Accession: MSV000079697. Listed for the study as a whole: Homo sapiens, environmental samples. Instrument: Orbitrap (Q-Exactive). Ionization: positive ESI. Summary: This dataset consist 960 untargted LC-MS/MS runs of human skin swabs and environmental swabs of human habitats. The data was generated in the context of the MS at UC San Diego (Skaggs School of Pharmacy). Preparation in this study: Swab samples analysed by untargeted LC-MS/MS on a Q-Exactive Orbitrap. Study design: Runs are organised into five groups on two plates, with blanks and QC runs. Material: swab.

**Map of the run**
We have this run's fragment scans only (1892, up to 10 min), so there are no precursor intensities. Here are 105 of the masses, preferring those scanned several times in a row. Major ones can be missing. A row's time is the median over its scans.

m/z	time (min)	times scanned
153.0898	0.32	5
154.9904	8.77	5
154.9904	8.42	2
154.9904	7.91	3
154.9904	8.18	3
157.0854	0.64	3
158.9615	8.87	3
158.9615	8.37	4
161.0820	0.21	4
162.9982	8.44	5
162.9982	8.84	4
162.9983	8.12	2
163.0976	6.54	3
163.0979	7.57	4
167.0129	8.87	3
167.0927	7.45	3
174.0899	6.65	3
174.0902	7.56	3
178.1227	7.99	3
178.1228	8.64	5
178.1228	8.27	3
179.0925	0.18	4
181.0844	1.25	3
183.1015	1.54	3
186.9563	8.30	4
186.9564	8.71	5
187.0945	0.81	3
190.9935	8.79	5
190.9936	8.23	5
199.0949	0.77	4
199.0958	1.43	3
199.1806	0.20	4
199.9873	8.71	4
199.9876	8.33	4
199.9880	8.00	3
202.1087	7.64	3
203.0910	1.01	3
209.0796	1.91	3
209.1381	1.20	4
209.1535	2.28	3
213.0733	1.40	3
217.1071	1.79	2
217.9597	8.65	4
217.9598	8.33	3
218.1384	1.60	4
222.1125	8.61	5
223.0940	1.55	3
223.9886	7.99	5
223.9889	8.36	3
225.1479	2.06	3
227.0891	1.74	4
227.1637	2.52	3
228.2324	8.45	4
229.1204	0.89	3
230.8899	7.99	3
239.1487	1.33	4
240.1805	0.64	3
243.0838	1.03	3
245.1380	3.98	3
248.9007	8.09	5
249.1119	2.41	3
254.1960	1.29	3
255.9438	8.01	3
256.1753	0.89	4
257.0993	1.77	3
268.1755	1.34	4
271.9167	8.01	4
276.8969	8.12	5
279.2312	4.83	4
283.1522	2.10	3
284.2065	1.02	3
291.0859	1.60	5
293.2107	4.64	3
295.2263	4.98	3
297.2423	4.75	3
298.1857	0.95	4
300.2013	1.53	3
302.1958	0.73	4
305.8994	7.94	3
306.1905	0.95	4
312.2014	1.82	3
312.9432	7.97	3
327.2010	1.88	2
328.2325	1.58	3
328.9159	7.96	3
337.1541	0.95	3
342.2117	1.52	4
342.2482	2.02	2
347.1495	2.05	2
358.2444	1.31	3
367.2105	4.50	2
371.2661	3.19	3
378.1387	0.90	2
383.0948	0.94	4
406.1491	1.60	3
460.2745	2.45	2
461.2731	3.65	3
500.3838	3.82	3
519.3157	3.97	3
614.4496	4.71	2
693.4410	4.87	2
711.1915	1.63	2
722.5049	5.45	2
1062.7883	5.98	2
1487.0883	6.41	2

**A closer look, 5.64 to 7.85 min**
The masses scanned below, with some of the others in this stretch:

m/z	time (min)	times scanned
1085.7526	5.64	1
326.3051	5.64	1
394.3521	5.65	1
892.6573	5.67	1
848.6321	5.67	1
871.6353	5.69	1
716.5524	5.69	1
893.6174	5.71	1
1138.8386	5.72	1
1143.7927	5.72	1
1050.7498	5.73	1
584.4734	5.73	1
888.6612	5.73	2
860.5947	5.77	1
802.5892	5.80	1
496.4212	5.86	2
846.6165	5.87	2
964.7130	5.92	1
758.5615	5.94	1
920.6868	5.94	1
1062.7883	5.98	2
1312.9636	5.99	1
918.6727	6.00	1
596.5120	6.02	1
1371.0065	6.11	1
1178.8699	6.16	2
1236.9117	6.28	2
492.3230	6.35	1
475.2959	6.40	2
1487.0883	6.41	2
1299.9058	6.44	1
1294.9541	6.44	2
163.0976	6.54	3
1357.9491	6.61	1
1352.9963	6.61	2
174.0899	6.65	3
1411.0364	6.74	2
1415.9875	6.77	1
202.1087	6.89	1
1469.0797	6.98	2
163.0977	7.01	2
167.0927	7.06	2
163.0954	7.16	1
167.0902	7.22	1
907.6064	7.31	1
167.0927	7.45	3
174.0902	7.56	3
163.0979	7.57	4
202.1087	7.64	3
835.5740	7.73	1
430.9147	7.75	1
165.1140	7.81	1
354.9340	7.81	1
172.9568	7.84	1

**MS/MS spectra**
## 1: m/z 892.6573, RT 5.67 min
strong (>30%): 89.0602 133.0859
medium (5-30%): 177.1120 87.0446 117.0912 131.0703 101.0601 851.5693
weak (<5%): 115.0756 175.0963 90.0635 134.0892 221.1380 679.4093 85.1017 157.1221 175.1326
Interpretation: [M+NH4]+ of C44H90O16; a weak lead is CCCCCCCCCCCCCCOCCOCCOCCOCCOCCOCCOCCOCCOCCOCCOCCOCCOCCOCCOCCO or something close to it. (p = 0.52).
Ranked candidates for C44H90O16 [M+NH4]+: CCCCCCCCCCCCCCOCCOCCOCCOCCOCCOCCOCCOCCOCCOCCOCCOCCOCCOCCOCCO 0.33 | not listed 0.67
Peaks: m/z 131.0703 C6H11O3+ | m/z 117.0912 C6H13O2+ | m/z 115.0756 C6H11O2+ | m/z 101.0601 C5H9O2+ | m/z 89.0602 C4H9O2+ | m/z 87.0446 C4H7O2+

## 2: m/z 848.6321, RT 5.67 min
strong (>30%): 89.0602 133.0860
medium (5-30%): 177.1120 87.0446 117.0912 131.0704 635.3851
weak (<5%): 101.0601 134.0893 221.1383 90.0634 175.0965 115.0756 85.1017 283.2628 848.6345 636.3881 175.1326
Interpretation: Best ion formula, uncertain: C42H90NO15+. (p = 0.58).
Ranked candidates for C42H86O15 [M+NH4]+: CCCCCCCCCCCCCCOCCOCCOCCOCCOCCOCCOCCOCCOCCOCCOCCOCCOCCOCCO 0.46 | not listed 0.54
Peaks: m/z 848.6345 C42H90NO15+ precursor | m/z 635.3851 C28H59O15+ | m/z 221.1383 C10H21O5+ | m/z 131.0704 C6H11O3+ | m/z 117.0912 C6H13O2+ | m/z 101.0601 C5H9O2+ | m/z 89.0602 C4H9O2+ | m/z 87.0446 C4H7O2+

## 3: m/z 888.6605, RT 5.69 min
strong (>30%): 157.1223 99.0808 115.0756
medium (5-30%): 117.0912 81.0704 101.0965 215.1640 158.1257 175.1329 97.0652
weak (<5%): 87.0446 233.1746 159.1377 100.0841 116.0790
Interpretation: Best ion formula, uncertain: C45H94NO15+. This ion alone may not settle the call. (p = 0.64).
Peaks: m/z 215.1640 C12H23O3+ | m/z 175.1329 C9H19O3+ | m/z 157.1223 C9H17O2+ | m/z 117.0912 C6H13O2+ | m/z 115.0756 C6H11O2+ | m/z 101.0965 C6H13O+ | m/z 99.0808 C6H11O+ | m/z 97.0652 C6H9O+ | m/z 81.0704 C6H9+

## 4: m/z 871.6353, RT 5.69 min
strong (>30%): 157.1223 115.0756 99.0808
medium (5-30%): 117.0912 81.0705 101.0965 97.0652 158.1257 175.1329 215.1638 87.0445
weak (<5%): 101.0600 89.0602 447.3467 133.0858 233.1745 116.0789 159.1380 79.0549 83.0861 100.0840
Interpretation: Fragments with one fitting formula: 117.0912 C6H13O2+, 115.0756 C6H11O2+, 101.0965 C6H13O+, 99.0808 C6H11O+, 97.0652 C6H9O+, 87.0445 C4H7O2+, 81.0705 C6H9+.

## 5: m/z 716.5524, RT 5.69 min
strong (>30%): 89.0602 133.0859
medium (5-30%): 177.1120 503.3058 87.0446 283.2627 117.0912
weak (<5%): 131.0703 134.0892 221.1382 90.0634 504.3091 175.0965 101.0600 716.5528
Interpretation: Ion C36H78NO12+, likely [M+NH4]+ of C36H74O12; structure open. (p = 0.77). Likely class: Organooxygen compounds.
Ranked candidates for C36H74O12 [M+NH4]+: CCCCCCCCCCCCCCOCCOCCOCCOCCOCCOCCOCCOCCOCCOCCOCCO 0.46 | not listed 0.54
Peaks: m/z 716.5528 C36H78NO12+ precursor | m/z 503.3058 C22H47O12+ | m/z 283.2627 C18H35O2+ | m/z 221.1382 C10H21O5+ | m/z 131.0703 C6H11O3+ | m/z 117.0912 C6H13O2+ | m/z 89.0602 C4H9O2+ | m/z 87.0446 C4H7O2+

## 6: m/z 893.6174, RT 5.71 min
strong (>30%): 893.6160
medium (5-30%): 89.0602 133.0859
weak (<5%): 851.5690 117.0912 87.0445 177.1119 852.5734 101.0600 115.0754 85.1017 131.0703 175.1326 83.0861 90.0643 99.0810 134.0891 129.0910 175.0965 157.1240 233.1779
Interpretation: Losses from the precursor: C3H6 to 851.5690. Fragments with one fitting formula: 117.0912 C6H13O2+, 115.0754 C6H11O2+, 101.0600 C5H9O2+, 99.0810 C6H11O+, 89.0602 C4H9O2+, 87.0445 C4H7O2+, 85.1017 C6H13+, 83.0861 C6H11+. Commonly read as 89.0602 (polyethylene glycol unit), though other structures fit.

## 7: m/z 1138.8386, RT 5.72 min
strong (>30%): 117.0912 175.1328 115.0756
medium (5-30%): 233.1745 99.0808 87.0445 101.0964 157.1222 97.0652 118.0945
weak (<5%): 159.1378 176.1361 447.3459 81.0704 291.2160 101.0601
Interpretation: Tentatively CC(O)COC(C)COC(C)COC(C)COC(C)COC(C)COC(C)COC(C)COC(C)COC(C)COC(C)COC(C)COC(C)COC(C)COC(C)COC(C)COC(C)COC(C)COC(C)CO (C57H116O20, [M+NH4]+). (p = 0.62).
Ranked candidates for C57H116O20 [M+NH4]+: CC(O)COC(C)COC(C)COC(C)COC(C)COC(C)COC(C)COC(C)COC(C)COC(C)COC(C)COC(C)COC(C)COC(C)COC(C)COC(C)COC(C)COC(C)COC(C)CO 0.62 | not listed 0.38
Peaks: m/z 233.1745 C12H25O4+ | m/z 175.1328 C9H19O3+ | m/z 157.1222 C9H17O2+ | m/z 117.0912 C6H13O2+ | m/z 115.0756 C6H11O2+ | m/z 101.0964 C6H13O+ | m/z 99.0808 C6H11O+ | m/z 97.0652 C6H9O+ | m/z 87.0445 C4H7O2+

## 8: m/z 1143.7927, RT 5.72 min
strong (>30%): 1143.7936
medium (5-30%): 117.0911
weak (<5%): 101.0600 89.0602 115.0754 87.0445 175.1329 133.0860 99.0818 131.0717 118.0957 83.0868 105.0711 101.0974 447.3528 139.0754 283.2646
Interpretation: Appears at about the same time as scan 7, and the two masses fit one molecule, C57H116O20, as [M+NH4]+ there and [M+Na]+ here. Tentatively CC(O)COC(C)COC(C)COC(C)COC(C)COC(C)COC(C)COC(C)COC(C)COC(C)COC(C)COC(C)COC(C)COC(C)COC(C)COC(C)COC(C)COC(C)COC(C)CO (C57H116O20, [M+Na]+). This ion alone may not settle the call. (p = 0.57).
Peaks: m/z 1143.7936 C57H116NaO20+ precursor | m/z 283.2646 C18H35O2+ | m/z 175.1329 C9H19O3+ | m/z 139.0754 C8H11O2+ | m/z 117.0911 C6H13O2+ | m/z 115.0754 C6H11O2+ | m/z 101.0600 C5H9O2+ | m/z 89.0602 C4H9O2+ | m/z 87.0445 C4H7O2+

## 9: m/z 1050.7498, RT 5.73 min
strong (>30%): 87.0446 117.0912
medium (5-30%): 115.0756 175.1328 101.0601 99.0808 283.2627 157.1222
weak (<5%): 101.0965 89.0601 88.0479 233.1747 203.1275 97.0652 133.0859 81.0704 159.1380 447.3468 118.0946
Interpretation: Best ion formula, uncertain: C52H108NO19+. This ion alone may not settle the call. (p = 0.59).
Peaks: m/z 283.2627 C18H35O2+ | m/z 233.1747 C12H25O4+ | m/z 175.1328 C9H19O3+ | m/z 157.1222 C9H17O2+ | m/z 117.0912 C6H13O2+ | m/z 115.0756 C6H11O2+ | m/z 101.0965 C6H13O+ | m/z 101.0601 C5H9O2+ | m/z 99.0808 C6H11O+ | m/z 89.0601 C4H9O2+ | m/z 87.0446 C4H7O2+

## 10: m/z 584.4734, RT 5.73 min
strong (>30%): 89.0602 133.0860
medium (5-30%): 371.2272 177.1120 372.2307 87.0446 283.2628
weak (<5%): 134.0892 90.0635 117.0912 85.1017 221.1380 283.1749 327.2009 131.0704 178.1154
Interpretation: [M+NH4]+ of C30H62O9; a weak lead is CCCCCCCCCCCCCCOCCOCCOCCOCCOCCOCCOCCOCCO or something close to it. (p = 0.59). Likely class: Organooxygen compounds.
Peaks: m/z 371.2272 C16H35O9+ | m/z 283.2628 C18H35O2+ | m/z 89.0602 C4H9O2+ | m/z 87.0446 C4H7O2+

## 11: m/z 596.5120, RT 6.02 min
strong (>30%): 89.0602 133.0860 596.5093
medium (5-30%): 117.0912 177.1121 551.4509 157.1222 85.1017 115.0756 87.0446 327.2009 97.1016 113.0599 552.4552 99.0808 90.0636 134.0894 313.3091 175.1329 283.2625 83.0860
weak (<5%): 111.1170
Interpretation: Ion C32H70NO8+, likely [M+NH4]+ of C32H66O8; structure open. (p = 0.92).
Ranked candidates for C32H66O8 [M+NH4]+: CCCCCCCCCCCCCCCCCCOCCOCCOCCOCCOCCOCCOCCO 0.47 | not listed 0.53
Peaks: m/z 596.5093 C32H70NO8+ precursor | m/z 551.4509 C30H63O8+ loss of C2H7N | m/z 327.2009 C14H31O8+ | m/z 313.3091 C20H41O2+ | m/z 283.2625 C18H35O2+ | m/z 175.1329 C9H19O3+ | m/z 157.1222 C9H17O2+ | m/z 117.0912 C6H13O2+ | m/z 115.0756 C6H11O2+ | m/z 113.0599 C6H9O2+ | m/z 111.1170 C8H15+ | m/z 99.0808 C6H11O+ | m/z 97.1016 C7H13+ | m/z 87.0446 C4H7O2+ | m/z 85.1017 C6H13+ | m/z 83.0860 C6H11+

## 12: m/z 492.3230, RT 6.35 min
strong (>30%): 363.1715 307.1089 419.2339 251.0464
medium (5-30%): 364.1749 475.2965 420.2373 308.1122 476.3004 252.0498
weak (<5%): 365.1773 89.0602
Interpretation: Tentatively bis(2,4-ditert-butylphenyl) hydrogen phosphate, CC(C)(C)c1ccc(OP(=O)(O)Oc2ccc(C(C)(C)C)cc2C(C)(C)C)c(C(C)(C)C)c1 (C28H43O4P, [M+NH4]+). (p = 0.64). Likely class: Organic phosphoric acids and derivatives.
Ranked candidates for C28H43O4P [M+NH4]+: bis(2,4-ditert-butylphenyl) hydrogen phosphate, CC(C)(C)c1ccc(OP(=O)(O)Oc2ccc(C(C)(C)C)cc2C(C)(C)C)c(C(C)(C)C)c1 0.64 | bis(2,6-ditert-butylphenyl) hydrogen phosphate, CC(C)(C)c1cccc(C(C)(C)C)c1OP(=O)(O)Oc1c(C(C)(C)C)cccc1C(C)(C)C 0.04 | bis(3,5-ditert-butylphenyl) hydrogen phosphate, CC(C)(C)c1cc(OP(=O)(O)Oc2cc(C(C)(C)C)cc(C(C)(C)C)c2)cc(C(C)(C)C)c1 0.03 | not listed 0.29
Peaks: m/z 475.2965 C28H44O4P+ loss of NH3 | m/z 419.2339 C24H36O4P+ loss of C4H11N | m/z 363.1715 C20H28O4P+ loss of C8H19N | m/z 307.1089 C16H20O4P+ loss of C12H27N | m/z 251.0464 C12H12O4P+

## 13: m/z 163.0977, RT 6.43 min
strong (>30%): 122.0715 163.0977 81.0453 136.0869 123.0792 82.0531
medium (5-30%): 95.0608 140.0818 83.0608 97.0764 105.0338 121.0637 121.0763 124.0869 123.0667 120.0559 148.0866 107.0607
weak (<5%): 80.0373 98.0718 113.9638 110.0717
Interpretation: Composition C8H11N4+; not identified further. (p = 1.00).
Peaks: m/z 163.0977 C8H11N4+ precursor | m/z 136.0869 C7H10N3+ loss of HCN | m/z 124.0869 C6H10N3+ loss of C2HN | m/z 123.0792 C6H9N3+• | m/z 123.0667 C5H7N4+ loss of C3H4 | m/z 122.0715 C6H8N3+ loss of C2H3N | m/z 121.0763 C7H9N2+ loss of CH2N2 | m/z 120.0559 C6H6N3+ loss of C2H5N | m/z 107.0607 C6H7N2+ loss of C2H4N2 | m/z 97.0764 C5H9N2+ loss of C3H2N2 | m/z 95.0608 C5H7N2+ loss of C3H4N2 | m/z 83.0608 C4H7N2+ loss of C4H4N2 | m/z 81.0453 C4H5N2+ loss of C4H6N2

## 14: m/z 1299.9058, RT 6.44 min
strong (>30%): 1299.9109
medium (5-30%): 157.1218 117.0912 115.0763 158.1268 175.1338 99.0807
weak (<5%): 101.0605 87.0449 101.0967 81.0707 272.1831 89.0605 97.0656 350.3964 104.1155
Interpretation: Fragments with one fitting formula: 117.0912 C6H13O2+, 101.0967 C6H13O+, 101.0605 C5H9O2+, 99.0807 C6H11O+, 97.0656 C6H9O+, 89.0605 C4H9O2+, 87.0449 C4H7O2+, 81.0707 C6H9+.

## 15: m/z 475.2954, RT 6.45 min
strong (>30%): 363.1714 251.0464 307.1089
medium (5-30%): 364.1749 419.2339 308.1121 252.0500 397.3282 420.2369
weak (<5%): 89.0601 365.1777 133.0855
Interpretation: Appears at about the same time as scan 12, and the two masses fit one molecule, C28H43O4P, as [M+NH4]+ there and [M+H]+ here. That would make the ion C28H44O4P+.
Peaks: m/z 419.2339 C24H36O4P+ loss of C4H8 | m/z 363.1714 C20H28O4P+ loss of C8H16 | m/z 307.1089 C16H20O4P+ loss of C12H24 | m/z 251.0464 C12H12O4P+

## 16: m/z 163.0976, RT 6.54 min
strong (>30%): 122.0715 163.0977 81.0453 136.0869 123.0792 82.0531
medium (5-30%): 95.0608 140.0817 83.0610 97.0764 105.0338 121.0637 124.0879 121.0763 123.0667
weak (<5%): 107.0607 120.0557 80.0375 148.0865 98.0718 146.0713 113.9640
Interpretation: Composition C8H11N4+; not identified further. (p = 1.00).
Peaks: m/z 163.0977 C8H11N4+ precursor | m/z 136.0869 C7H10N3+ loss of HCN | m/z 124.0879 C6H10N3+ loss of C2HN | m/z 123.0792 C6H9N3+• | m/z 123.0667 C5H7N4+ loss of C3H4 | m/z 122.0715 C6H8N3+ loss of C2H3N | m/z 121.0763 C7H9N2+ loss of CH2N2 | m/z 120.0557 C6H6N3+ loss of C2H5N | m/z 107.0607 C6H7N2+ loss of C2H4N2 | m/z 97.0764 C5H9N2+ loss of C3H2N2 | m/z 95.0608 C5H7N2+ loss of C3H4N2 | m/z 83.0610 C4H7N2+ loss of C4H4N2 | m/z 81.0453 C4H5N2+ loss of C4H6N2

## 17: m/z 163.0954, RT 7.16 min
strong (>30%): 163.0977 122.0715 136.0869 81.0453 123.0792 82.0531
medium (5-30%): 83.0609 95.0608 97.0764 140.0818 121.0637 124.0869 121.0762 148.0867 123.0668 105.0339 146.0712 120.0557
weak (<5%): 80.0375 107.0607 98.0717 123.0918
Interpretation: Fragments with one fitting formula: 124.0869 C6H10N3+, 97.0764 C5H9N2+, 95.0608 C5H7N2+, 83.0609 C4H7N2+, 81.0453 C4H5N2+.

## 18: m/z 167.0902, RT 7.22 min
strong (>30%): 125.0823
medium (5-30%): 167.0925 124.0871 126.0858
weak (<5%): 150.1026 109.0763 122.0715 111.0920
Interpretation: Fragments with one fitting formula: 125.0823 C5H9N4+. Tentative formulas, best first: C5H12N4NaO+ 0.09.

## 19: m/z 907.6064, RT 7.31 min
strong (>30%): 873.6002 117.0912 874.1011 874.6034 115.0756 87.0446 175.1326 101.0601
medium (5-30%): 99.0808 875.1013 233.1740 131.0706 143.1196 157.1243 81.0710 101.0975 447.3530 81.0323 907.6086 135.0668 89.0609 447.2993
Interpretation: Fragments with one fitting formula: 135.0668 C6H7N4+, 131.0706 C6H11O3+, 117.0912 C6H13O2+, 115.0756 C6H11O2+, 101.0601 C5H9O2+, 99.0808 C6H11O+, 87.0446 C4H7O2+.

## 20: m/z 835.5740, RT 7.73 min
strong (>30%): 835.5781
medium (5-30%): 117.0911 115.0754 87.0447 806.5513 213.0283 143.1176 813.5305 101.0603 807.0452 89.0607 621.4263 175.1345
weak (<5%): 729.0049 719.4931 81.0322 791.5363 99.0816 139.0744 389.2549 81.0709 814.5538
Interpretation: Fragments with one fitting formula: 117.0911 C6H13O2+, 115.0754 C6H11O2+, 101.0603 C5H9O2+, 87.0447 C4H7O2+.

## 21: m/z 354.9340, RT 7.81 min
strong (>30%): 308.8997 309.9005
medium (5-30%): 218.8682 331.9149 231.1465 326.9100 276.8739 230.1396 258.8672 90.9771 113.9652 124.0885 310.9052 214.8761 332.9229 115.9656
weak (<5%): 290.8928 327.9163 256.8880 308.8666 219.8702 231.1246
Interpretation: Likely inorganic or metal-containing ion. (p = 0.80)

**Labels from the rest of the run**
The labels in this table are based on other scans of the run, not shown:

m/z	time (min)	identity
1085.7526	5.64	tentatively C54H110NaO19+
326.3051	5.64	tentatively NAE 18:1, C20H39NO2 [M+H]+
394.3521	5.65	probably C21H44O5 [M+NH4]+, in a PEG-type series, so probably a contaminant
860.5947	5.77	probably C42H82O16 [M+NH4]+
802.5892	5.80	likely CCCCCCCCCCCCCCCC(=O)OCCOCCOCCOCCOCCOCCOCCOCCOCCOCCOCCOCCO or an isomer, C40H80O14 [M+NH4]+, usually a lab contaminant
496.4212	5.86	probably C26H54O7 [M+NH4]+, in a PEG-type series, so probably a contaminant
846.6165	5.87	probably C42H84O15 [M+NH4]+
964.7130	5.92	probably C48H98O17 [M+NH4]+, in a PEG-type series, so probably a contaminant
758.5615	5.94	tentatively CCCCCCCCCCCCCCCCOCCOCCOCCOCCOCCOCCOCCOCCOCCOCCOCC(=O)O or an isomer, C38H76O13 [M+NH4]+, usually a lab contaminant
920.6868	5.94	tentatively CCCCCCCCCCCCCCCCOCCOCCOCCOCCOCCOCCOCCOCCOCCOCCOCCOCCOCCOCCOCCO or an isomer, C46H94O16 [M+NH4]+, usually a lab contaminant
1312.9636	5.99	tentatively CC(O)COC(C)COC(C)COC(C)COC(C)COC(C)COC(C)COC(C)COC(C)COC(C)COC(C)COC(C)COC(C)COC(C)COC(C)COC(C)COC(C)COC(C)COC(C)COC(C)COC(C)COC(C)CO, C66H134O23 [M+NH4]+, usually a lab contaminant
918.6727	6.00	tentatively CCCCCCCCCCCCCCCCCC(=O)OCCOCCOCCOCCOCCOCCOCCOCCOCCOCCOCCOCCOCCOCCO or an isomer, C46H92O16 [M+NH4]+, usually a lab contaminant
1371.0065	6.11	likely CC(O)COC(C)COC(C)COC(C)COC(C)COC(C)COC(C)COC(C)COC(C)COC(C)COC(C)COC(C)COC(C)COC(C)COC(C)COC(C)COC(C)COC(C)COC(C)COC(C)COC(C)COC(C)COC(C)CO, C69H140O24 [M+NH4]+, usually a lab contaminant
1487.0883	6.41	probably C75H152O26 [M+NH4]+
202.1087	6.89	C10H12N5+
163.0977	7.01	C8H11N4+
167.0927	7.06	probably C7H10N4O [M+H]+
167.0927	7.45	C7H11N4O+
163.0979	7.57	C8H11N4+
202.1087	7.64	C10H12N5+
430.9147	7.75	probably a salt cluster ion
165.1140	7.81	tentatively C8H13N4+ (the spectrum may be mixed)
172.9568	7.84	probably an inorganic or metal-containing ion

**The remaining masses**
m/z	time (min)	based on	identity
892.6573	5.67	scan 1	tentatively CCCCCCCCCCCCCCOCCOCCOCCOCCOCCOCCOCCOCCOCCOCCOCCOCCOCCOCCOCCO or an isomer, C44H90O16 [M+NH4]+, usually a lab contaminant
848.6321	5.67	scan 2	tentatively C42H90NO15+, in a PEG-type series, so probably a contaminant
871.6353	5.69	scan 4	unknown
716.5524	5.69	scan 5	probably C36H74O12 [M+NH4]+, in a PEG-type series, so probably a contaminant
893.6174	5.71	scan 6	unknown
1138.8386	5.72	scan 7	tentatively CC(O)COC(C)COC(C)COC(C)COC(C)COC(C)COC(C)COC(C)COC(C)COC(C)COC(C)COC(C)COC(C)COC(C)COC(C)COC(C)COC(C)COC(C)COC(C)CO, C57H116O20 [M+NH4]+, usually a lab contaminant
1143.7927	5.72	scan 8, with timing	probably [M+Na]+ of the molecule that gives 1138.8386 (C57H116O20), usually a lab contaminant
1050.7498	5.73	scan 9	tentatively C52H108NO19+
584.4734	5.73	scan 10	tentatively CCCCCCCCCCCCCCOCCOCCOCCOCCOCCOCCOCCOCCO or an isomer, C30H62O9 [M+NH4]+, usually a lab contaminant
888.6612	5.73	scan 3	tentatively C45H94NO15+
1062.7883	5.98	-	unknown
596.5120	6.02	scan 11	probably C32H66O8 [M+NH4]+
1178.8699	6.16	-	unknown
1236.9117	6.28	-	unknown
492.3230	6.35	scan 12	tentatively bis(2,4-ditert-butylphenyl) hydrogen phosphate, C28H43O4P [M+NH4]+, usually a lab contaminant
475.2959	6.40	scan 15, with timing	probably [M+H]+ of the molecule that gives 492.3230 (C28H43O4P), usually a lab contaminant
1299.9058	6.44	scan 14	unknown
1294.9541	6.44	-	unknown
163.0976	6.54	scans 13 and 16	C8H11N4+
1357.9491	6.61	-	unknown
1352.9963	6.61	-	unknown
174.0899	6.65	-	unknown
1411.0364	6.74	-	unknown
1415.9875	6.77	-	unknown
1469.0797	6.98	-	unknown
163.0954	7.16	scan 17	unknown
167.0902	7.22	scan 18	unknown
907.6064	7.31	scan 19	unknown
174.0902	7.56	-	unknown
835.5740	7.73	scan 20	unknown
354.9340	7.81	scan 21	probably an inorganic or metal-containing ion

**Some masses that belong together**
- At 5.72 min, 2 masses probably come from one molecule, tentatively CC(O)COC(C)COC(C)COC(C)COC(C)COC(C)COC(C)COC(C)COC(C)COC(C)COC(C)COC(C)COC(C)COC(C)COC(C)COC(C)COC(C)COC(C)COC(C)CO (C57H116O20), usually a lab contaminant: 1138.8386 [M+NH4]+ and 1143.7927 [M+Na]+.
- At 6.35 min, 2 masses probably come from one molecule, tentatively bis(2,4-ditert-butylphenyl) hydrogen phosphate (C28H43O4P), usually a lab contaminant: 492.3230 [M+NH4]+ and 475.2959 [M+H]+.